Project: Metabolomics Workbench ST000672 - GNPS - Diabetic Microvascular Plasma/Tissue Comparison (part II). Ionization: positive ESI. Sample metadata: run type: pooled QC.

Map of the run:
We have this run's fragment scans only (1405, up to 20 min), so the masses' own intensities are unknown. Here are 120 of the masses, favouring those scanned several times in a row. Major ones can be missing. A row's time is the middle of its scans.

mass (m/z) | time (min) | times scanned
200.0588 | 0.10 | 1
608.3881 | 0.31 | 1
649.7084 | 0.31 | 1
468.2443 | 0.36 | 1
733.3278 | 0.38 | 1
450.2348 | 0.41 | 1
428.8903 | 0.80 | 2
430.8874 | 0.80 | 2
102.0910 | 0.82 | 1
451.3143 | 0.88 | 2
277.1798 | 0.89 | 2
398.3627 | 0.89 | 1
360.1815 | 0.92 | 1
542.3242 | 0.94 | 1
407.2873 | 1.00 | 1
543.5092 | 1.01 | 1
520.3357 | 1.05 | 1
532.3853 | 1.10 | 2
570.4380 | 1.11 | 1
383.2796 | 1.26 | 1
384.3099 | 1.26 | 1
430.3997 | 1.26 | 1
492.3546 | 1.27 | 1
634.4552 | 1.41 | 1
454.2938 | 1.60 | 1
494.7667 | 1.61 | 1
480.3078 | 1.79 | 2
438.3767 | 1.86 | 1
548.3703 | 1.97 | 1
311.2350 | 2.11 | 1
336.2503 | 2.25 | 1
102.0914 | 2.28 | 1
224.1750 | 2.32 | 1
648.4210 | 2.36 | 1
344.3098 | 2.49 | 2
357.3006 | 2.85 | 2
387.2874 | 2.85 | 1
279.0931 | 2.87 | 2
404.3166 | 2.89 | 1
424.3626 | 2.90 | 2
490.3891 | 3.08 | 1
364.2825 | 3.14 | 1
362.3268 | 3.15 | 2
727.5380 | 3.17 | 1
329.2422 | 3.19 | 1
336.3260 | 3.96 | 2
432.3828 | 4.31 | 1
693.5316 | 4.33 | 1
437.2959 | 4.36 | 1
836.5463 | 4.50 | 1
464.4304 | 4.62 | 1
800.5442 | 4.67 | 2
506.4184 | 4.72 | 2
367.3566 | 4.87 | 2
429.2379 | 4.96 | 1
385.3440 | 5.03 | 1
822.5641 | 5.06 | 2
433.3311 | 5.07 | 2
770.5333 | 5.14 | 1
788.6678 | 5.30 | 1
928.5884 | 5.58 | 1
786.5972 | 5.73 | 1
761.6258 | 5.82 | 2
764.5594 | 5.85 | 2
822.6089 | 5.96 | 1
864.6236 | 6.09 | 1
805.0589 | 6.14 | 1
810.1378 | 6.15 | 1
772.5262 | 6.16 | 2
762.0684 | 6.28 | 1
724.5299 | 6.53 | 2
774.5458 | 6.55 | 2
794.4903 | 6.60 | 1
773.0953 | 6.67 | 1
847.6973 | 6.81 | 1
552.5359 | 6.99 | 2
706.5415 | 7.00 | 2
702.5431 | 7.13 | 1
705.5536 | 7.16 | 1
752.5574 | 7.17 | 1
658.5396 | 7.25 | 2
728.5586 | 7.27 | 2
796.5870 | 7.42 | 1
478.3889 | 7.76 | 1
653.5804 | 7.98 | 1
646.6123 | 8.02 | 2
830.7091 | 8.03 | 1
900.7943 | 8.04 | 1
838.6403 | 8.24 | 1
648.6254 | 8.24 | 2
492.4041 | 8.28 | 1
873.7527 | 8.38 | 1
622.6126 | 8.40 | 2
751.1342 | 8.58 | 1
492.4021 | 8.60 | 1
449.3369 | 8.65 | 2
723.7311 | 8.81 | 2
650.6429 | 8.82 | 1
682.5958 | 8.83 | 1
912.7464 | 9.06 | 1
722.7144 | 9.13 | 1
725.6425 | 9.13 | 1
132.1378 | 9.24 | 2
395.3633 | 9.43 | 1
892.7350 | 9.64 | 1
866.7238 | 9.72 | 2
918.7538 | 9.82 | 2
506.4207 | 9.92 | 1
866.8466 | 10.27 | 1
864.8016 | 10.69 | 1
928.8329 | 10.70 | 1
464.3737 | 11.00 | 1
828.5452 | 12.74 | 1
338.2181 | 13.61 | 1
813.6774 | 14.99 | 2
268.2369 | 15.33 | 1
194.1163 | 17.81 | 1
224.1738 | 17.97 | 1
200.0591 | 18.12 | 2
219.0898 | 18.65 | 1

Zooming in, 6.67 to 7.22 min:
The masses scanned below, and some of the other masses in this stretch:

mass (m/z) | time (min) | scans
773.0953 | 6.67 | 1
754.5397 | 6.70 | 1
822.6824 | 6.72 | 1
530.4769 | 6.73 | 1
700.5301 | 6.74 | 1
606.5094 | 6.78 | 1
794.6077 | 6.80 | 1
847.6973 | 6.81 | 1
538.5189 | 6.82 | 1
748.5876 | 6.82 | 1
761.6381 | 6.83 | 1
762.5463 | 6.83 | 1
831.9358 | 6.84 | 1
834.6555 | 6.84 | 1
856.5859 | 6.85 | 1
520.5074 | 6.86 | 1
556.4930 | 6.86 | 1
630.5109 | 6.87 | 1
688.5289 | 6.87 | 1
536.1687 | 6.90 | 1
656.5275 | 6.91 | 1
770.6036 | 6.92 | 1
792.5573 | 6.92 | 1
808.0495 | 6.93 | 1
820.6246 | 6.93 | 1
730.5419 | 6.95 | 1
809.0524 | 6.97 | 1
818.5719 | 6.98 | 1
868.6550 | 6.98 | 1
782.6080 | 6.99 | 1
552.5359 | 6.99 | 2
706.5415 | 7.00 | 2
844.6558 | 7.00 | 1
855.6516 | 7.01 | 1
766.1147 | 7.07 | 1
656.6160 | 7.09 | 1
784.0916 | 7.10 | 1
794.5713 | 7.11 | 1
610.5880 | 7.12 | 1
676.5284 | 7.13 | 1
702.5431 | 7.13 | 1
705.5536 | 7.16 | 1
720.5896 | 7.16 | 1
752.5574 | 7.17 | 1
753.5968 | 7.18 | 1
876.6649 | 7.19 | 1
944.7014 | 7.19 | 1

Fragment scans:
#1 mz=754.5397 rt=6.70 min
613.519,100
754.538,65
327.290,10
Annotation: Ion formula C42H77NO8P+; adduct and structure open. Estimated probability 1.00.
Annotated peaks:
  327.290 C20H39O3+
  613.519 C40H69O4+
  754.538 precursor

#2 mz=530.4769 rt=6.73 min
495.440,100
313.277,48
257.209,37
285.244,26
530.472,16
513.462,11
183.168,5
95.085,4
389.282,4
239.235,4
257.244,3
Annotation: [M+NH4]+ of DG 28:0, C31H60O5 (rule-based lipid annotation). Sum composition; the individual chains are not resolved.
Annotated peaks:
  95.085 C7H11+
  285.244 C17H33O3+
  495.440 C31H59O4+
  530.472 precursor

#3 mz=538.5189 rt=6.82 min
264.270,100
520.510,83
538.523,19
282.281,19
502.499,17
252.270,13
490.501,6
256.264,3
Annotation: Cer 18:1;O2/16:0, C34H67NO3, [M+H]+; ceramide by its class-specific fragments.
Annotated peaks:
  252.270 C17H34N+
  264.270 C18H34N+
  282.281 C18H36NO+
  490.501 C33H64NO+
  502.499 C34H64NO+
  520.510 C34H66NO2+
  538.523 precursor

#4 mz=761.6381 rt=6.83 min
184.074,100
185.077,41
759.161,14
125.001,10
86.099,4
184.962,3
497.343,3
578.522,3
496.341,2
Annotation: Best ion formula, uncertain: C42H87N3O6P+. What was isolated is the M+1 isotope of that ion. Estimated probability 0.52.

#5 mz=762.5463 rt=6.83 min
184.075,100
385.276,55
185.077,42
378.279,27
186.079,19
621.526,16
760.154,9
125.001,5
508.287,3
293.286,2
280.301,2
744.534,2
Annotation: Best ion formula, uncertain: C44H77NO7P+.

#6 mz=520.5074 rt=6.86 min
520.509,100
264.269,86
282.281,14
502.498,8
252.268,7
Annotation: Comes out with scan 3, and together they fit one molecule, C34H67NO3, as [M+H]+ there and [M+H-H2O]+ here. So this ion is probably C34H66NO2+.
Annotated peaks:
  252.268 C17H34N+
  264.269 C18H34N+
  502.498 C34H64NO+
  520.509 precursor

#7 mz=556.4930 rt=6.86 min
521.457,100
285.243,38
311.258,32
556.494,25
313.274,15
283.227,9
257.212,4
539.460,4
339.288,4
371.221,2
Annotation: DG 30:1, C33H62O5, [M+NH4]+; diacylglycerol by its class-specific fragments.
Annotated peaks:
  257.212 C15H29O3+
  283.227 C17H31O3+
  285.243 C17H33O3+
  311.258 C19H35O3+
  313.274 C19H37O3+
  521.457 C33H61O4+
  556.494 precursor

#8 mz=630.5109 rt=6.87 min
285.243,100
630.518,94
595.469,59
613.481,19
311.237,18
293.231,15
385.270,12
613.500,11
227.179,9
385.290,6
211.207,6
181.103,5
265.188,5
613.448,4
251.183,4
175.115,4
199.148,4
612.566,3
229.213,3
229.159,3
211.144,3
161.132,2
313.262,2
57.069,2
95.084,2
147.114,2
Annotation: Level 3: C39H64O5 | [M+NH4]+ | DG 14:0_22:6 or isomer.
Annotated peaks:
  211.207 C14H27O+
  227.179 C17H23+
  285.243 C17H33O3+
  293.231 C15H33O5+
  311.237 C22H31O+
  595.469 C39H63O4+
  613.481 C39H65O5+

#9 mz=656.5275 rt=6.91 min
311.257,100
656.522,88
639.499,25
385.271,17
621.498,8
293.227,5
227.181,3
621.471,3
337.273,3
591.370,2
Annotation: C41H70NO5+; most likely C41H66O5 as [M+NH4]+. No structure assigned. Estimated probability 0.96.
Annotated peaks:
  293.227 C22H29+
  311.257 C19H35O3+
  639.499 C41H67O5+
  656.522 precursor

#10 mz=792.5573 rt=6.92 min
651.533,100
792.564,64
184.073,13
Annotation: Precursor ion composition C45H79NO8P+; no structure assigned.
Annotated peaks:
  184.073 C5H15NO4P+
  792.564 precursor

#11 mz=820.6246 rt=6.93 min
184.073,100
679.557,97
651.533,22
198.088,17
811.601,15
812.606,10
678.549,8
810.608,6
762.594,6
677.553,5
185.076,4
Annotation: ether phosphatidylcholine; PC O-40:6; C48H86NO7P; [M+H]+.
Annotated peaks:
  184.073 C5H15NO4P+
  198.088 C6H17NO4P+
  677.553 C45H73O4+

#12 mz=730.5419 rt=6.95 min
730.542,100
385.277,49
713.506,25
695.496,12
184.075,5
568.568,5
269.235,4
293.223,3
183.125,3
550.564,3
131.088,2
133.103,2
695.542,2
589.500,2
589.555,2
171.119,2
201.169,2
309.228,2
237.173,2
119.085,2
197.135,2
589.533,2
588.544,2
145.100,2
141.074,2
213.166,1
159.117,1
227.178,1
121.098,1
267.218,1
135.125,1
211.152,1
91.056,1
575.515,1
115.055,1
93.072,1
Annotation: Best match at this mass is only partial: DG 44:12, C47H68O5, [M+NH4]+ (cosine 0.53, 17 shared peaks).

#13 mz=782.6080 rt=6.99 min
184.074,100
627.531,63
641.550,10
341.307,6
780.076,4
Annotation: Precursor ion composition C45H85NO7P+; no structure assigned.
Annotated peaks:
  184.074 C5H15NO4P+
  341.307 C21H41O3+
  627.531 C41H71O4+
  641.550 C42H73O4+

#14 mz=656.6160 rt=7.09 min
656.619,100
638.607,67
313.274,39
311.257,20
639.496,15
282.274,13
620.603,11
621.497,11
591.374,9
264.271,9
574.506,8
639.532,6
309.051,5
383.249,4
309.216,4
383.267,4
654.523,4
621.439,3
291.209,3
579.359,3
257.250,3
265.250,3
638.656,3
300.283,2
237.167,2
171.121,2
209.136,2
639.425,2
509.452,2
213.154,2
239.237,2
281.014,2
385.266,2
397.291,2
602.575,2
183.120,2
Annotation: Neutral losses: H2O to 638.607. Tentative formulas, best first: C40H82NO5+, score 0.78. If right, neutral C40H81NO5, [M+H]+. Assuming C40H82NO5+: fragment formulas: 638.607 C40H80NO4+, 313.274 C19H37O3+, 311.257 C19H35O3+.

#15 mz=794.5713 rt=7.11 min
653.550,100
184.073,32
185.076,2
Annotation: Ion formula C45H81NO8P+; adduct and structure open. Estimated probability 0.98.
Annotated peaks:
  184.073 C5H15NO4P+
  653.550 C43H73O4+

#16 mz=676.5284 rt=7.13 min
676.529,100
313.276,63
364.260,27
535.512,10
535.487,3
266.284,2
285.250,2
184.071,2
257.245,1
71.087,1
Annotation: C37H75NO7P+; most likely C37H74NO7P as [M+H]+. No structure assigned. Estimated probability 0.96. Class: Glycerophospholipids.
Annotated peaks:
  313.276 C22H35N+•
  364.260 C18H39NO4P+
  535.487 C31H68O4P+
  535.512 C35H67O3+
  676.529 precursor

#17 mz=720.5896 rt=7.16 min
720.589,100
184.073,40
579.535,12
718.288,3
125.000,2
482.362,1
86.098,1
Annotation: Lipid: PC O-32:0 (C40H82NO7P, [M+H]+).
Annotated peaks:
  125.000 C2H6O4P+
  184.073 C5H15NO4P+
  579.535 C37H71O4+
  720.589 precursor

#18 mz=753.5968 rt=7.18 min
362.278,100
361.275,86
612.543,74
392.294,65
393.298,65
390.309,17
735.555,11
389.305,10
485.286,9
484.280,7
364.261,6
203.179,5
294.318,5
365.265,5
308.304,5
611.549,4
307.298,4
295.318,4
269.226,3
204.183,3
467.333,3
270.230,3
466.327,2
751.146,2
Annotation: Tentative formulas, best first: C43H81N2O8+, score 0.10.

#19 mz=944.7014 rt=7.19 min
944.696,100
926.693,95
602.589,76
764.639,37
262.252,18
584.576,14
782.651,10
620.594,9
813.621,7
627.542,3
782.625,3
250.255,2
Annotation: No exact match. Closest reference: Hex2Cer 41:2;O2 ([M+H]+ 958.7189), shifted by -14.0157 (-CH2). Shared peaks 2, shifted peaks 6. Formula C52H97NO13, [M+H]+. The link is tentative.
Annotated peaks:
  262.252 C18H32N+
  944.696 precursor

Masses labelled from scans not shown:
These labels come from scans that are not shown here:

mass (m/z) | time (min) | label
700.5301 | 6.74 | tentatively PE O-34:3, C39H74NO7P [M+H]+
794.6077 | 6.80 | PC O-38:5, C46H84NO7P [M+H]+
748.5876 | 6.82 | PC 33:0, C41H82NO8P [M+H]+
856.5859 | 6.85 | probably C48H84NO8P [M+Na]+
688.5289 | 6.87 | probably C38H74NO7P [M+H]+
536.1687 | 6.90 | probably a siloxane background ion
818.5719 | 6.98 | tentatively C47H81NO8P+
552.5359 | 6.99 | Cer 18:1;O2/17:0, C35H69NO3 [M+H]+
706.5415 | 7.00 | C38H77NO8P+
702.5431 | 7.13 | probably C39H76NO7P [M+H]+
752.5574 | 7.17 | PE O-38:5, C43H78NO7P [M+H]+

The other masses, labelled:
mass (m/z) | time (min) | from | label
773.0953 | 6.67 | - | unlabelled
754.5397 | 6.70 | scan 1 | C42H77NO8P+
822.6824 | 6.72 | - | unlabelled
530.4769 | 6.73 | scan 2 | DG 28:0, C31H60O5 [M+NH4]+
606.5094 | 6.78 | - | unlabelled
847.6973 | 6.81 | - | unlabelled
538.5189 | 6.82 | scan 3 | Cer 18:1;O2/16:0, C34H67NO3 [M+H]+
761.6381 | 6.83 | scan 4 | perhaps an isotope peak of C42H87N3O6P+
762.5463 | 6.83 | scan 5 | tentatively C44H77NO7P+
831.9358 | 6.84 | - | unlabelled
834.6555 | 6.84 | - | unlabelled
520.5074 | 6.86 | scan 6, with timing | probably [M+H-H2O]+ of the molecule that gives 538.5189 (Cer 18:1;O2/16:0)
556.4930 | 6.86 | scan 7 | DG 30:1, C33H62O5 [M+NH4]+
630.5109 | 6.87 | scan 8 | tentatively DG 14:0_22:6 or an isomer, C39H64O5 [M+NH4]+
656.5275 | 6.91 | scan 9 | probably C41H66O5 [M+NH4]+
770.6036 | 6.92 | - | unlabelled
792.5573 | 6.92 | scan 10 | C45H79NO8P+
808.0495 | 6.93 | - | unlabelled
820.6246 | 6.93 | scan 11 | PC O-40:6, C48H86NO7P [M+H]+
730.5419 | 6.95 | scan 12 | unlabelled
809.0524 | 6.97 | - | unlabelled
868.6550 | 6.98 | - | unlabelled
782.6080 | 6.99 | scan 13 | C45H85NO7P+
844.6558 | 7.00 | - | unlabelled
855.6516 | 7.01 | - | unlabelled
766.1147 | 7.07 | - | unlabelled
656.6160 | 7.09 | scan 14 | unlabelled
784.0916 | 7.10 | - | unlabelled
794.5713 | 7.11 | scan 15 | C45H81NO8P+
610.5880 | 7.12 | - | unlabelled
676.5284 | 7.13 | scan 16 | probably C37H74NO7P [M+H]+
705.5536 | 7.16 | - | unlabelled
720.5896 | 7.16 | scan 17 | PC O-32:0, C40H82NO7P [M+H]+
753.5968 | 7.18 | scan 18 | unlabelled
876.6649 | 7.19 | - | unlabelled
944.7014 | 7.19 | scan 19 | probably C52H97NO13 [M+H]+

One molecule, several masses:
- At 6.82 min, 2 masses probably come from one molecule, Cer 18:1;O2/16:0 (C34H67NO3): 538.5189 [M+H]+ and 520.5074 [M+H-H2O]+.